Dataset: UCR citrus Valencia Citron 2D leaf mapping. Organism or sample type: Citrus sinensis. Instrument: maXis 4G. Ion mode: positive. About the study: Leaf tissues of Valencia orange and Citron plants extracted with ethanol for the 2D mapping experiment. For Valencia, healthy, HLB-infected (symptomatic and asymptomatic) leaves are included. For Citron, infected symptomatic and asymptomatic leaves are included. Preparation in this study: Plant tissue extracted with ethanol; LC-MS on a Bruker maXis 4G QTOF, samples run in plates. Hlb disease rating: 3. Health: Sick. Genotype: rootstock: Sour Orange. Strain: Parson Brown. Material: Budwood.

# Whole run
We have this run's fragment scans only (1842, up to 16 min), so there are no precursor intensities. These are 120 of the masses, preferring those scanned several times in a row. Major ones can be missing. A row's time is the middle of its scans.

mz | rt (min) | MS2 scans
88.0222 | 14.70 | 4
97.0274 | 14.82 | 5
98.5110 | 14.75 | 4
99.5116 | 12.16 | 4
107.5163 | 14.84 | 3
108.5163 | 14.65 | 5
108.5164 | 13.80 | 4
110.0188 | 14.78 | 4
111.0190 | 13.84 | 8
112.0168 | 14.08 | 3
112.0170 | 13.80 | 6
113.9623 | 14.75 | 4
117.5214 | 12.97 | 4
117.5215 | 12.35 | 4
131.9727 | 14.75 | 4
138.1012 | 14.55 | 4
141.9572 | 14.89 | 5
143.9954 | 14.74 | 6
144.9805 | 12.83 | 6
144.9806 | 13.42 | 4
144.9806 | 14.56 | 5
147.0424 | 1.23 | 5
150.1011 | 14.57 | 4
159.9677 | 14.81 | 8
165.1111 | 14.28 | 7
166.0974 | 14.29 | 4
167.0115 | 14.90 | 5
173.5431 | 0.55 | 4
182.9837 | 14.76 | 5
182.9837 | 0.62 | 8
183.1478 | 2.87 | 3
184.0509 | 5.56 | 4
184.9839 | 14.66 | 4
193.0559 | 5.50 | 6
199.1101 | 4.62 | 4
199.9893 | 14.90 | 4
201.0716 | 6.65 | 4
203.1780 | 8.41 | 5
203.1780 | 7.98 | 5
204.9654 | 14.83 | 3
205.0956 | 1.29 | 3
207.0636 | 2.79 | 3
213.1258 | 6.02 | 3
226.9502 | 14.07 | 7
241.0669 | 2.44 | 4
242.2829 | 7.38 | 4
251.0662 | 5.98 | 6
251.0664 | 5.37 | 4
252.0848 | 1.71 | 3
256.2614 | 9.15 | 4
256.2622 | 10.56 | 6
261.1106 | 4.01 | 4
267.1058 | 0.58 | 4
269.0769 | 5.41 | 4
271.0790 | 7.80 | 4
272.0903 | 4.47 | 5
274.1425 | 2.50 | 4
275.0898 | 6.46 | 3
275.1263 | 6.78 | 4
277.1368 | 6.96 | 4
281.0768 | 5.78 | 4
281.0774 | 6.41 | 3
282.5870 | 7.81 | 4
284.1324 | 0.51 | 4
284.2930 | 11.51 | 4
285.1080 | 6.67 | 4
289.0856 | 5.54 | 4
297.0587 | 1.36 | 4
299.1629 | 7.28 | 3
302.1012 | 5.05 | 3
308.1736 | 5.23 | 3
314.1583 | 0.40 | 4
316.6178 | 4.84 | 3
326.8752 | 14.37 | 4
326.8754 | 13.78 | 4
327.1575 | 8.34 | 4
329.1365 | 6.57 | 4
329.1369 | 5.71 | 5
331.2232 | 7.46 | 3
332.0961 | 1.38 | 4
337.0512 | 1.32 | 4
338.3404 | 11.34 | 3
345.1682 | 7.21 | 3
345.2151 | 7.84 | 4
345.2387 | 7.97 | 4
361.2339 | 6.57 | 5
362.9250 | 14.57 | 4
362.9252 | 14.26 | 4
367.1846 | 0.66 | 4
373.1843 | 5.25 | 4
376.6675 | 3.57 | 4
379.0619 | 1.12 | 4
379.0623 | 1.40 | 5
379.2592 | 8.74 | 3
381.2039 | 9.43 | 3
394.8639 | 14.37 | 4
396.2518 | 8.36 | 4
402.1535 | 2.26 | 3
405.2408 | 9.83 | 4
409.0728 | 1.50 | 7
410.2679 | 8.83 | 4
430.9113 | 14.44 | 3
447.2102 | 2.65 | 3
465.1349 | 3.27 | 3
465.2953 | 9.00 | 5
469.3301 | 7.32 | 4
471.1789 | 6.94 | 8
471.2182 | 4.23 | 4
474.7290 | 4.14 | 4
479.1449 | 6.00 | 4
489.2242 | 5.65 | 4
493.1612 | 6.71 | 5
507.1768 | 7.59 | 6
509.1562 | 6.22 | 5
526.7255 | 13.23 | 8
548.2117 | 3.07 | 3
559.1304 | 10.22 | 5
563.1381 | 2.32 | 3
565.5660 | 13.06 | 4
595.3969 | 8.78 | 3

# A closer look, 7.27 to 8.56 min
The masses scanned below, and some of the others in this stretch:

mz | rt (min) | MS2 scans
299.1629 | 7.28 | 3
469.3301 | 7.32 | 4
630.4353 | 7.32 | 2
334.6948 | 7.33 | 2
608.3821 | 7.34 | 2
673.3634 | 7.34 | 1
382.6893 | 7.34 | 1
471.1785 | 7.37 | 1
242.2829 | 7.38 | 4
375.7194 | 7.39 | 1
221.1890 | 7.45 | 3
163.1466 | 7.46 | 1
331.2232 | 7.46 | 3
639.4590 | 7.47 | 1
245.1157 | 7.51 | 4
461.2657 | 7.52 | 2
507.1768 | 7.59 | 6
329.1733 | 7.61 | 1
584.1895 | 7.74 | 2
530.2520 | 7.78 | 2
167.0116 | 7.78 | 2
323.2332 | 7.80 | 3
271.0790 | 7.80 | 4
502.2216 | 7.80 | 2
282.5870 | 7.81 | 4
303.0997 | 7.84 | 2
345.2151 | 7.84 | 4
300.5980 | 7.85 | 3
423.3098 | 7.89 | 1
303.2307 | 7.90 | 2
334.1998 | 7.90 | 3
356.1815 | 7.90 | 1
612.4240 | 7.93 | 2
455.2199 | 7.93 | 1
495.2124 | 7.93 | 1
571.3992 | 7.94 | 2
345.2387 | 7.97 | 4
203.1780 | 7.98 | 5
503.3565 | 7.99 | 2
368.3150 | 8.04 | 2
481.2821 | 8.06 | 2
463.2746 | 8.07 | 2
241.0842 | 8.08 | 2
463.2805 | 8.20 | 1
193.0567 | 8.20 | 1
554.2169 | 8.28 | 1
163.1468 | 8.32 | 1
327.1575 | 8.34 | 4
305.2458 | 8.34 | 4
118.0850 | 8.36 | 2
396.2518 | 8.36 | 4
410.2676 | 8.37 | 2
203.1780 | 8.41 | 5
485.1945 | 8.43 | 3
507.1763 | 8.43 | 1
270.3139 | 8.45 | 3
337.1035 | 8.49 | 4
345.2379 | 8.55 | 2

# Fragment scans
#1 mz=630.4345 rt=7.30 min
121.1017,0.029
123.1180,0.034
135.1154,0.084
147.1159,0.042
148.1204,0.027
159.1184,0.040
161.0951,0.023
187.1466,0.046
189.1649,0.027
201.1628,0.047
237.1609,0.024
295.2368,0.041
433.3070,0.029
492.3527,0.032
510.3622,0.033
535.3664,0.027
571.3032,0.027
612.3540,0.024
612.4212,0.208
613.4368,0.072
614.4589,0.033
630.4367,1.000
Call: Tentative composition C37H60NO7+. Another ion of the same compound would help confirm this. (p = 0.64).
Fragment ions: 135.1154: C10H15+ | 147.1159: C11H15+ | 161.0951: C11H13O+ | 187.1466: C14H19+ | 201.1628: C15H21+ | 237.1609: C18H21+ | 612.4212: C37H58NO6+ (H2O lost) | 630.4367: C37H60NO7+ (precursor)

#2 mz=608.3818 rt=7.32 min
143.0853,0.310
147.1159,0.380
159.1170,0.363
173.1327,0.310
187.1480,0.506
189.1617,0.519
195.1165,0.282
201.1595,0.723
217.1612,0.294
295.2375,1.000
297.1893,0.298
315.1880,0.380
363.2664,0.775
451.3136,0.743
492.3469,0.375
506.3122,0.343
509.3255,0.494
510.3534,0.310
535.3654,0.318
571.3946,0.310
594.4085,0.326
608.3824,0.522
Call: By mass alone: 147.1159 C11H15+, 143.0853 C11H11+.

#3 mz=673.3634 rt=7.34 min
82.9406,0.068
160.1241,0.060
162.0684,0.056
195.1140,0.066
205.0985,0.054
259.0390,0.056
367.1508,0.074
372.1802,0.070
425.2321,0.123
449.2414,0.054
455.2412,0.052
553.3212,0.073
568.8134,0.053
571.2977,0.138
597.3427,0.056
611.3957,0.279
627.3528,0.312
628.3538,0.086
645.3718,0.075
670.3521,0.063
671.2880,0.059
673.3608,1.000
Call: Precursor loses CH2O2 to 627.3528.

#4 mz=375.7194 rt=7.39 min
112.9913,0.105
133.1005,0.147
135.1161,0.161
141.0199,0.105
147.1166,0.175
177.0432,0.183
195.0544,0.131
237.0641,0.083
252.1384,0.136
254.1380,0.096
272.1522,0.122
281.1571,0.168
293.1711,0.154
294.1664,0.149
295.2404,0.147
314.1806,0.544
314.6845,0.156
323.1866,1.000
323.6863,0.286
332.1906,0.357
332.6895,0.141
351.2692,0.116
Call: By mass alone: 147.1166 C11H15+, 135.1161 C10H15+, 133.1005 C10H13+.

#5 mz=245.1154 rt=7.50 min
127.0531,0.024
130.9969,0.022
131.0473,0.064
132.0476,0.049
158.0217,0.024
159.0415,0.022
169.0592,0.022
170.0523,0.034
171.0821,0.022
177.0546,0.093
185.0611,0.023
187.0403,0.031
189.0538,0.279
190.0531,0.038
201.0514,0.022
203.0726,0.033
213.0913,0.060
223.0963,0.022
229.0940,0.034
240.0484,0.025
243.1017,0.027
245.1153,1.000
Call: Tentative composition C15H17O3+. (p = 0.86). Likely class: Coumarins and derivatives.
Fragment ions: 127.0531: C10H7+ | 131.0473: C9H7O+ | 159.0415: C10H7O2+ (C5H10O lost) | 177.0546: C10H9O3+ (C5H8 lost) | 189.0538: C11H9O3+ (C4H8 lost) | 201.0514: C12H9O3+ (C3H8 lost) | 245.1153: C15H17O3+ (precursor)
Possible structures for C15H16O3 [M+H]+ (probability): Osthole, COc1ccc2ccc(=O)oc2c1CC=C(C)C: 0.11 | 7-methoxy-8-pent-2-enylchromen-2-one, CCC=CCc1c(OC)ccc2ccc(=O)oc12: 0.06 | not listed: 0.83

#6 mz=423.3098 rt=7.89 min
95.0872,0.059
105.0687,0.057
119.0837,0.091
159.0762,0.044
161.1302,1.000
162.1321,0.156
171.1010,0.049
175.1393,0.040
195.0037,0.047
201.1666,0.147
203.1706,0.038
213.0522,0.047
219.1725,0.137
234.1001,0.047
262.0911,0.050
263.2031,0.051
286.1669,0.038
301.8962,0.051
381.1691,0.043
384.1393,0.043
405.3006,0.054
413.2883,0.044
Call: Tentative composition C25H43O5+. (p = 0.58).
Fragment ions: 105.0687: C8H9+ | 119.0837: C9H11+ | 161.1302: C12H17+ | 171.1010: C9H15O3+ | 219.1725: C15H23O+

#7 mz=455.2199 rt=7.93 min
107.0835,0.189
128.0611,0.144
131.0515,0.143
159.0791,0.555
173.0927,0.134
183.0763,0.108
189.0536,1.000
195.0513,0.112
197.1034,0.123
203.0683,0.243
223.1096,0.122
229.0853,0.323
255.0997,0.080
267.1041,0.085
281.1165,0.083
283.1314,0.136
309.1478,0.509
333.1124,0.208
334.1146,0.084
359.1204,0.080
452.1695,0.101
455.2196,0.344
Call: Unassigned.

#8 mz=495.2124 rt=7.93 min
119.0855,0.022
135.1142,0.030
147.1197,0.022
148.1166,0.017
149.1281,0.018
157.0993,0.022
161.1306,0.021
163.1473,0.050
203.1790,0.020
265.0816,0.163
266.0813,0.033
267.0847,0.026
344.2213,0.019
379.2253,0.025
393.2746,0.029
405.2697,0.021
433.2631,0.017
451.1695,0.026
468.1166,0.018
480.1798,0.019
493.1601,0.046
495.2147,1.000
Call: By mass alone: 163.1473 C12H19+, 119.0855 C9H11+.

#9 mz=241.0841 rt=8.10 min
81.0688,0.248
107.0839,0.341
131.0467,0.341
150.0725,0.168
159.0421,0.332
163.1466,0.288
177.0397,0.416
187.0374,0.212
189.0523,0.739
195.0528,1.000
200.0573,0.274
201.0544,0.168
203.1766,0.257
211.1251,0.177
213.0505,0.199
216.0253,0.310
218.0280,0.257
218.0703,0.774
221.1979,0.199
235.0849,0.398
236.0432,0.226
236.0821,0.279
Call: Tentative composition C15H13O3+. A better scan would help confirm this. Some main peaks are unassigned, so the spectrum may be mixed.

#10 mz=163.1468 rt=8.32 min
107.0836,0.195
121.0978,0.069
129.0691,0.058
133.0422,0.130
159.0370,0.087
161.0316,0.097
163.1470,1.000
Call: Tentative composition C12H19+. A better scan would help confirm this.

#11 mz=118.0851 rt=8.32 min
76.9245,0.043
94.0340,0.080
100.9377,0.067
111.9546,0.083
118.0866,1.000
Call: Tentative composition C5H12NO2+. A better scan would help confirm this.

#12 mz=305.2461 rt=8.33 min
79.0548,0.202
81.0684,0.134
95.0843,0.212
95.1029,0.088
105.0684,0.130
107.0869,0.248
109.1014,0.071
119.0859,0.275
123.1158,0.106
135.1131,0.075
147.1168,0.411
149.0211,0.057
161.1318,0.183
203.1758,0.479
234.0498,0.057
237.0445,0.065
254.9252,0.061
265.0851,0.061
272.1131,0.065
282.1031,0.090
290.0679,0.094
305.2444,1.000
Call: Tentative composition C20H33O2+.

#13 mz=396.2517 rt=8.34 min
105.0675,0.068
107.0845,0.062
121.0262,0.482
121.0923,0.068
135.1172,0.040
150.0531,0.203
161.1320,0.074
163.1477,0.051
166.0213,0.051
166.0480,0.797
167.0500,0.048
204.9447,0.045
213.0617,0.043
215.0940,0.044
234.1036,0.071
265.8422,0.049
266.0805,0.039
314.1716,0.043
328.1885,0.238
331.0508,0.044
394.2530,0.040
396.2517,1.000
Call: Tentative composition C25H34NO3+. (p = 0.89).
Fragment ions: 107.0845: C8H11+ | 121.0262: C7H5O2+ | 135.1172: C10H15+ | 150.0531: C8H8NO2+ | 161.1320: C12H17+ | 163.1477: C12H19+ | 166.0480: C8H8NO3+ | 314.1716: C19H24NO3+ (C6H10 lost) | 328.1885: C20H26NO3+ (C5H8 lost) | 396.2517: C25H34NO3+ (precursor)

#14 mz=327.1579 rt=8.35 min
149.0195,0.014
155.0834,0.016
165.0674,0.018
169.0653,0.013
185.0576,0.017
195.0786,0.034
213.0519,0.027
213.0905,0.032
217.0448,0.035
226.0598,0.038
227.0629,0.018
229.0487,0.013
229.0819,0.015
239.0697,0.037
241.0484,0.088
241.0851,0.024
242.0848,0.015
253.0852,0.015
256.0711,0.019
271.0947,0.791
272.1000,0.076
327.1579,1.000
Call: Likely formula C20H22O4 ([M+H]+, ion C20H23O4+). (p = 0.87).
Fragment ions: 195.0786: C14H11O+ | 213.0905: C14H13O2+ | 239.0697: C15H11O3+ (C5H12O lost) | 241.0484: C14H9O4+ (C6H14 lost) | 271.0947: C16H15O4+ (C4H8 lost) | 327.1579: C20H23O4+ (precursor)
Possible structures for C20H22O4 [M+H]+ (probability): Dipetalin, COc1c2c(c3ccc(=O)oc3c1CC=C(C)C)OC(C)(C)C=C2: 0.08 | COc1c(CC=C(C)C)c2c(c3oc(=O)ccc13)C=CC(C)(C)O2: 0.03 | not listed: 0.89

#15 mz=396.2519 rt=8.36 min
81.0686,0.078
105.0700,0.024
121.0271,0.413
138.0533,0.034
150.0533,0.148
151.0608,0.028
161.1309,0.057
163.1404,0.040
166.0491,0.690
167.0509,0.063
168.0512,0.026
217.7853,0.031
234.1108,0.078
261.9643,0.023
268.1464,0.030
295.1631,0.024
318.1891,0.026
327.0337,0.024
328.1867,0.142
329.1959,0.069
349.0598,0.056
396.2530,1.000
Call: Tentative composition C25H34NO3+. (p = 0.89).
Fragment ions: 81.0686: C6H9+ | 121.0271: C7H5O2+ | 138.0533: C7H8NO2+ | 150.0533: C8H8NO2+ | 161.1309: C12H17+ | 166.0491: C8H8NO3+ | 234.1108: C13H16NO3+ | 328.1867: C20H26NO3+ (C5H8 lost) | 396.2530: C25H34NO3+ (precursor)

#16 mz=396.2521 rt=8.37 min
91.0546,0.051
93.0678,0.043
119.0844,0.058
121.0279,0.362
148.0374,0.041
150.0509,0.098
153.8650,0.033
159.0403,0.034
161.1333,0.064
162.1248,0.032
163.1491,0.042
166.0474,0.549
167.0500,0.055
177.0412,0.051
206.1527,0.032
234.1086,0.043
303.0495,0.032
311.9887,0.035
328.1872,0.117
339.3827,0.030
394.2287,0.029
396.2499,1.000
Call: Tentative composition C25H34NO3+. (p = 0.89).
Fragment ions: 91.0546: C7H7+ | 93.0678: C7H9+ | 119.0844: C9H11+ | 121.0279: C7H5O2+ | 148.0374: C8H6NO2+ | 166.0474: C8H8NO3+ | 206.1527: C13H20NO+ | 234.1086: C13H16NO3+ | 328.1872: C20H26NO3+ (C5H8 lost) | 396.2499: C25H34NO3+ (precursor)

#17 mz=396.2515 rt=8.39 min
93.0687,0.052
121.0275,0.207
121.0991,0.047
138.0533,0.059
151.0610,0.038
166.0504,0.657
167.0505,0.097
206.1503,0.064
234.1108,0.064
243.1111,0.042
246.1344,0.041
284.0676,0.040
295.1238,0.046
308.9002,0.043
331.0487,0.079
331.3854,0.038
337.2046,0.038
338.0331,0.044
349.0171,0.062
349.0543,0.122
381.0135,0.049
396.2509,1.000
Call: Tentative composition C25H34NO3+. A better scan would help confirm this.

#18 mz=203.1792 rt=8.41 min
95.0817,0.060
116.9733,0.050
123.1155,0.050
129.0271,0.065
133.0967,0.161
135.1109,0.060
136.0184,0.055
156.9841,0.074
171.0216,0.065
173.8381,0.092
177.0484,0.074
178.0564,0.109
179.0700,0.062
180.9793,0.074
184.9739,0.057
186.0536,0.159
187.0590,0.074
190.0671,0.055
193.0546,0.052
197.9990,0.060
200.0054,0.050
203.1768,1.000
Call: Tentative composition C15H23+. A better scan would help confirm this.

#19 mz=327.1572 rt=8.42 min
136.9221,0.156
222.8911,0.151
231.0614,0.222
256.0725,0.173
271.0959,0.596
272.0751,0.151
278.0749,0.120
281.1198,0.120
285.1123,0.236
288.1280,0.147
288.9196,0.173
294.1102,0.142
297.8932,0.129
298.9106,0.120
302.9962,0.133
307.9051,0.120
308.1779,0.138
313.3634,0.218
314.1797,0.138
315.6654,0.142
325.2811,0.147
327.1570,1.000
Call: Composition C20H23O4+; not identified further. A better scan would help confirm this. Some main peaks are unassigned, so the spectrum may be mixed.

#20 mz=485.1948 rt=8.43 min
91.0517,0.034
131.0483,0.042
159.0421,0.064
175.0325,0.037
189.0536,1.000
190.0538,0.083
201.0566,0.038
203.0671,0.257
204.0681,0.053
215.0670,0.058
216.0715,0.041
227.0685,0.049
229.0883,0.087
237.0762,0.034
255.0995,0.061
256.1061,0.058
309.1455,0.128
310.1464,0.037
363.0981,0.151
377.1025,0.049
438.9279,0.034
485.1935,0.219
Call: Likely formula C30H28O6 ([M+H]+, ion C30H29O6+). (p = 0.83). Likely class: Coumarins and derivatives. A better scan would help confirm this.
Fragment ions: 131.0483: C9H7O+ | 159.0421: C10H7O2+ | 189.0536: C11H9O3+ | 203.0671: C12H11O3+ | 215.0670: C13H11O3+ | 227.0685: C14H11O3+ | 255.0995: C16H15O3+ | 309.1455: C20H21O3+ | 485.1935: C30H29O6+ (precursor)

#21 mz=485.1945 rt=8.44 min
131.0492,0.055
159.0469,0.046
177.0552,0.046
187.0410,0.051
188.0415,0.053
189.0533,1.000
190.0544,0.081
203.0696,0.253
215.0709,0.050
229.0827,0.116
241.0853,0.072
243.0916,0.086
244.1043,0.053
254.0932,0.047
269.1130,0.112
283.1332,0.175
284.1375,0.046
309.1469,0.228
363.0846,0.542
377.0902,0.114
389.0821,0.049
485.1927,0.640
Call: Likely formula C30H28O6 ([M+H]+, ion C30H29O6+). (p = 0.85). Likely class: Coumarins and derivatives.
Fragment ions: 131.0492: C9H7O+ | 189.0533: C11H9O3+ | 203.0696: C12H11O3+ | 229.0827: C14H13O3+ | 241.0853: C15H13O3+ | 269.1130: C17H17O3+ | 309.1469: C20H21O3+ | 363.0846: C21H15O6+ | 485.1927: C30H29O6+ (precursor)

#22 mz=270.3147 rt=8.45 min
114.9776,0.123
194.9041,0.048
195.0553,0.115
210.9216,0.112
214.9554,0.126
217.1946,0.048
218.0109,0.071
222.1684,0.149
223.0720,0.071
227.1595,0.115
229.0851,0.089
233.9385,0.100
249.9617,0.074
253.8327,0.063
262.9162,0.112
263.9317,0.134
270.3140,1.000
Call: Composition C18H40N+; not identified further. A better scan would help confirm this. Some main peaks are unassigned, so the spectrum may be mixed.

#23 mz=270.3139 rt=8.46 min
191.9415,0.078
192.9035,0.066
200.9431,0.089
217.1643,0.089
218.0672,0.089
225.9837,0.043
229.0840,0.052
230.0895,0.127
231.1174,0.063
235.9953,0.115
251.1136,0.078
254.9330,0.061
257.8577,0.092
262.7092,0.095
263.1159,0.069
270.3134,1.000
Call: Composition C18H40N+; not identified further. A better scan would help confirm this.

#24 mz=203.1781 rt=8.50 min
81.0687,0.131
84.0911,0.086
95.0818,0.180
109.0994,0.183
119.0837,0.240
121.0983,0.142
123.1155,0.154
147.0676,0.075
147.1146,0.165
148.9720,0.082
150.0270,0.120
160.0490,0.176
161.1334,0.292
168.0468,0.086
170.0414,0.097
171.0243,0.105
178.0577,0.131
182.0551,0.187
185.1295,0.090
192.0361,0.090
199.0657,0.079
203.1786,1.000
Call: Composition C15H23+; not identified further. A better scan would help confirm this.

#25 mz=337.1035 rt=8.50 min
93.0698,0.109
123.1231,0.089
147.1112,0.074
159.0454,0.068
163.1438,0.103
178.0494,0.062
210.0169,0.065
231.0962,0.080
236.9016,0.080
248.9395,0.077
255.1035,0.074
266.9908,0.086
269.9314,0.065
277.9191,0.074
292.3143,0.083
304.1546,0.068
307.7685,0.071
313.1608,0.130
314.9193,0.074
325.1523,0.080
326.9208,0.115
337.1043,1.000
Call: By mass alone: 93.0698 C7H9+.

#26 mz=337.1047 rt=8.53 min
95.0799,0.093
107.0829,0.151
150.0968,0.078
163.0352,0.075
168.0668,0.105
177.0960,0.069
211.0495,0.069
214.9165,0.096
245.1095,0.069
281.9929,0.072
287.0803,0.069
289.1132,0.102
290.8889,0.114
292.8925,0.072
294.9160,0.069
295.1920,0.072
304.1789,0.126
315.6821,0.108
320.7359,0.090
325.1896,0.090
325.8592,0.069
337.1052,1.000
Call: Tentative composition C18H18NaO5+. The call may need more than this one scan.

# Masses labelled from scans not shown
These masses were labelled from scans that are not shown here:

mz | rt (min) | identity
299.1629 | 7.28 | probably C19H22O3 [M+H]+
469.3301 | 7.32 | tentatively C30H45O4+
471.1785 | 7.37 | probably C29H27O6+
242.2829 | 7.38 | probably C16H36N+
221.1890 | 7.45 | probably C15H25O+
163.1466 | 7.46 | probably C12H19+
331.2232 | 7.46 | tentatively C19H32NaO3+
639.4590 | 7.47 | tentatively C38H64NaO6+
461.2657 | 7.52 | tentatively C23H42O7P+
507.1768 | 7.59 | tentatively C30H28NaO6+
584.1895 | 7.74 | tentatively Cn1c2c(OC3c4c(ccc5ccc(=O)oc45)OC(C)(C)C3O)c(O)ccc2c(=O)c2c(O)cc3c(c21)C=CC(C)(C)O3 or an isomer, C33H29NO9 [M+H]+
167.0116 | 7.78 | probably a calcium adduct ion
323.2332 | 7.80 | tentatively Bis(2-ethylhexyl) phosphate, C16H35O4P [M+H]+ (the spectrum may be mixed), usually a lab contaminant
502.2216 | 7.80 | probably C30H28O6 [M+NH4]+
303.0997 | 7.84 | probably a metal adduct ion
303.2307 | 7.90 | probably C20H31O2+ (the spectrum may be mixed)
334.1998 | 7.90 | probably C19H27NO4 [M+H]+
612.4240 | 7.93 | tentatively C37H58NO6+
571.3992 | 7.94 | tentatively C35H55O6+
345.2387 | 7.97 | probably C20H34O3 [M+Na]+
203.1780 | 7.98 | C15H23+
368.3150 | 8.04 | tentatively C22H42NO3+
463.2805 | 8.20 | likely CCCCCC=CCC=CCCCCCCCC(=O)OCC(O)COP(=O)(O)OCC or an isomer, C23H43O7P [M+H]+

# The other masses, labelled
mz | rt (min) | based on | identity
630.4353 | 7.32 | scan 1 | tentatively C37H60NO7+
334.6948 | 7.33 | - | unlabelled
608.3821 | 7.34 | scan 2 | unlabelled
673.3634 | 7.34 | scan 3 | unlabelled
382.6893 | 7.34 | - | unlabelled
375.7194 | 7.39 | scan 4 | unlabelled
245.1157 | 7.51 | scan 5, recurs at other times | tentatively C15H17O3+ (perhaps background, or a peak's tail)
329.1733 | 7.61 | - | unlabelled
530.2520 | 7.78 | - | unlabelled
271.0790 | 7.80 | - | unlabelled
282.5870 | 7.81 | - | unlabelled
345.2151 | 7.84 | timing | probably [M+Na]+ of the molecule that gives 323.2332 (tentatively Bis(2-ethylhexyl) phosphate), usually a lab contaminant
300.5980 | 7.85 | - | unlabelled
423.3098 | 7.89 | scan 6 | tentatively C25H43O5+
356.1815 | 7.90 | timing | probably [M+Na]+ of the molecule that gives 334.1998 (C19H27NO4)
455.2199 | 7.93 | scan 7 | unlabelled
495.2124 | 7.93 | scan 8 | unlabelled
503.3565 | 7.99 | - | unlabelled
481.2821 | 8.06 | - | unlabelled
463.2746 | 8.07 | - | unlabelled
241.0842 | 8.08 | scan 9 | tentatively C15H13O3+ (the spectrum may be mixed)
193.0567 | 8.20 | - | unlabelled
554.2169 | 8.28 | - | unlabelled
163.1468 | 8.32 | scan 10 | tentatively C12H19+
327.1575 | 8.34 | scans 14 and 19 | probably C20H22O4 [M+H]+
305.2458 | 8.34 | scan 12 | tentatively C20H33O2+
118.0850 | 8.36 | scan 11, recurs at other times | tentatively C5H12NO2+ (perhaps background, or a peak's tail)
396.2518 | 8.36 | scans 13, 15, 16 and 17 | tentatively C25H34NO3+
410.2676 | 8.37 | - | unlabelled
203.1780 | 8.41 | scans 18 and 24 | tentatively C15H23+
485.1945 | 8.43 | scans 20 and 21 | probably C30H28O6 [M+H]+
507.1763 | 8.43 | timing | probably [M+Na]+ of the molecule that gives 485.1945 (C30H28O6)
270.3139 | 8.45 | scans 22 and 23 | probably C18H40N+ (the spectrum may be mixed)
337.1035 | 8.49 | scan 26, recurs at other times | tentatively C18H18NaO5+ (perhaps background, or a peak's tail)
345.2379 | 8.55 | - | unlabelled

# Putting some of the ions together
- At 7.80 min, 2 masses probably come from one molecule, tentatively Bis(2-ethylhexyl) phosphate (C16H35O4P), usually a lab contaminant: 323.2332 [M+H]+ and 345.2151 [M+Na]+.
- At 7.90 min, 2 masses probably come from one molecule, C19H27NO4: 334.1998 [M+H]+ and 356.1815 [M+Na]+.
- At 8.43 min, 2 masses probably come from one molecule, C30H28O6: 485.1945 [M+H]+ and 507.1763 [M+Na]+.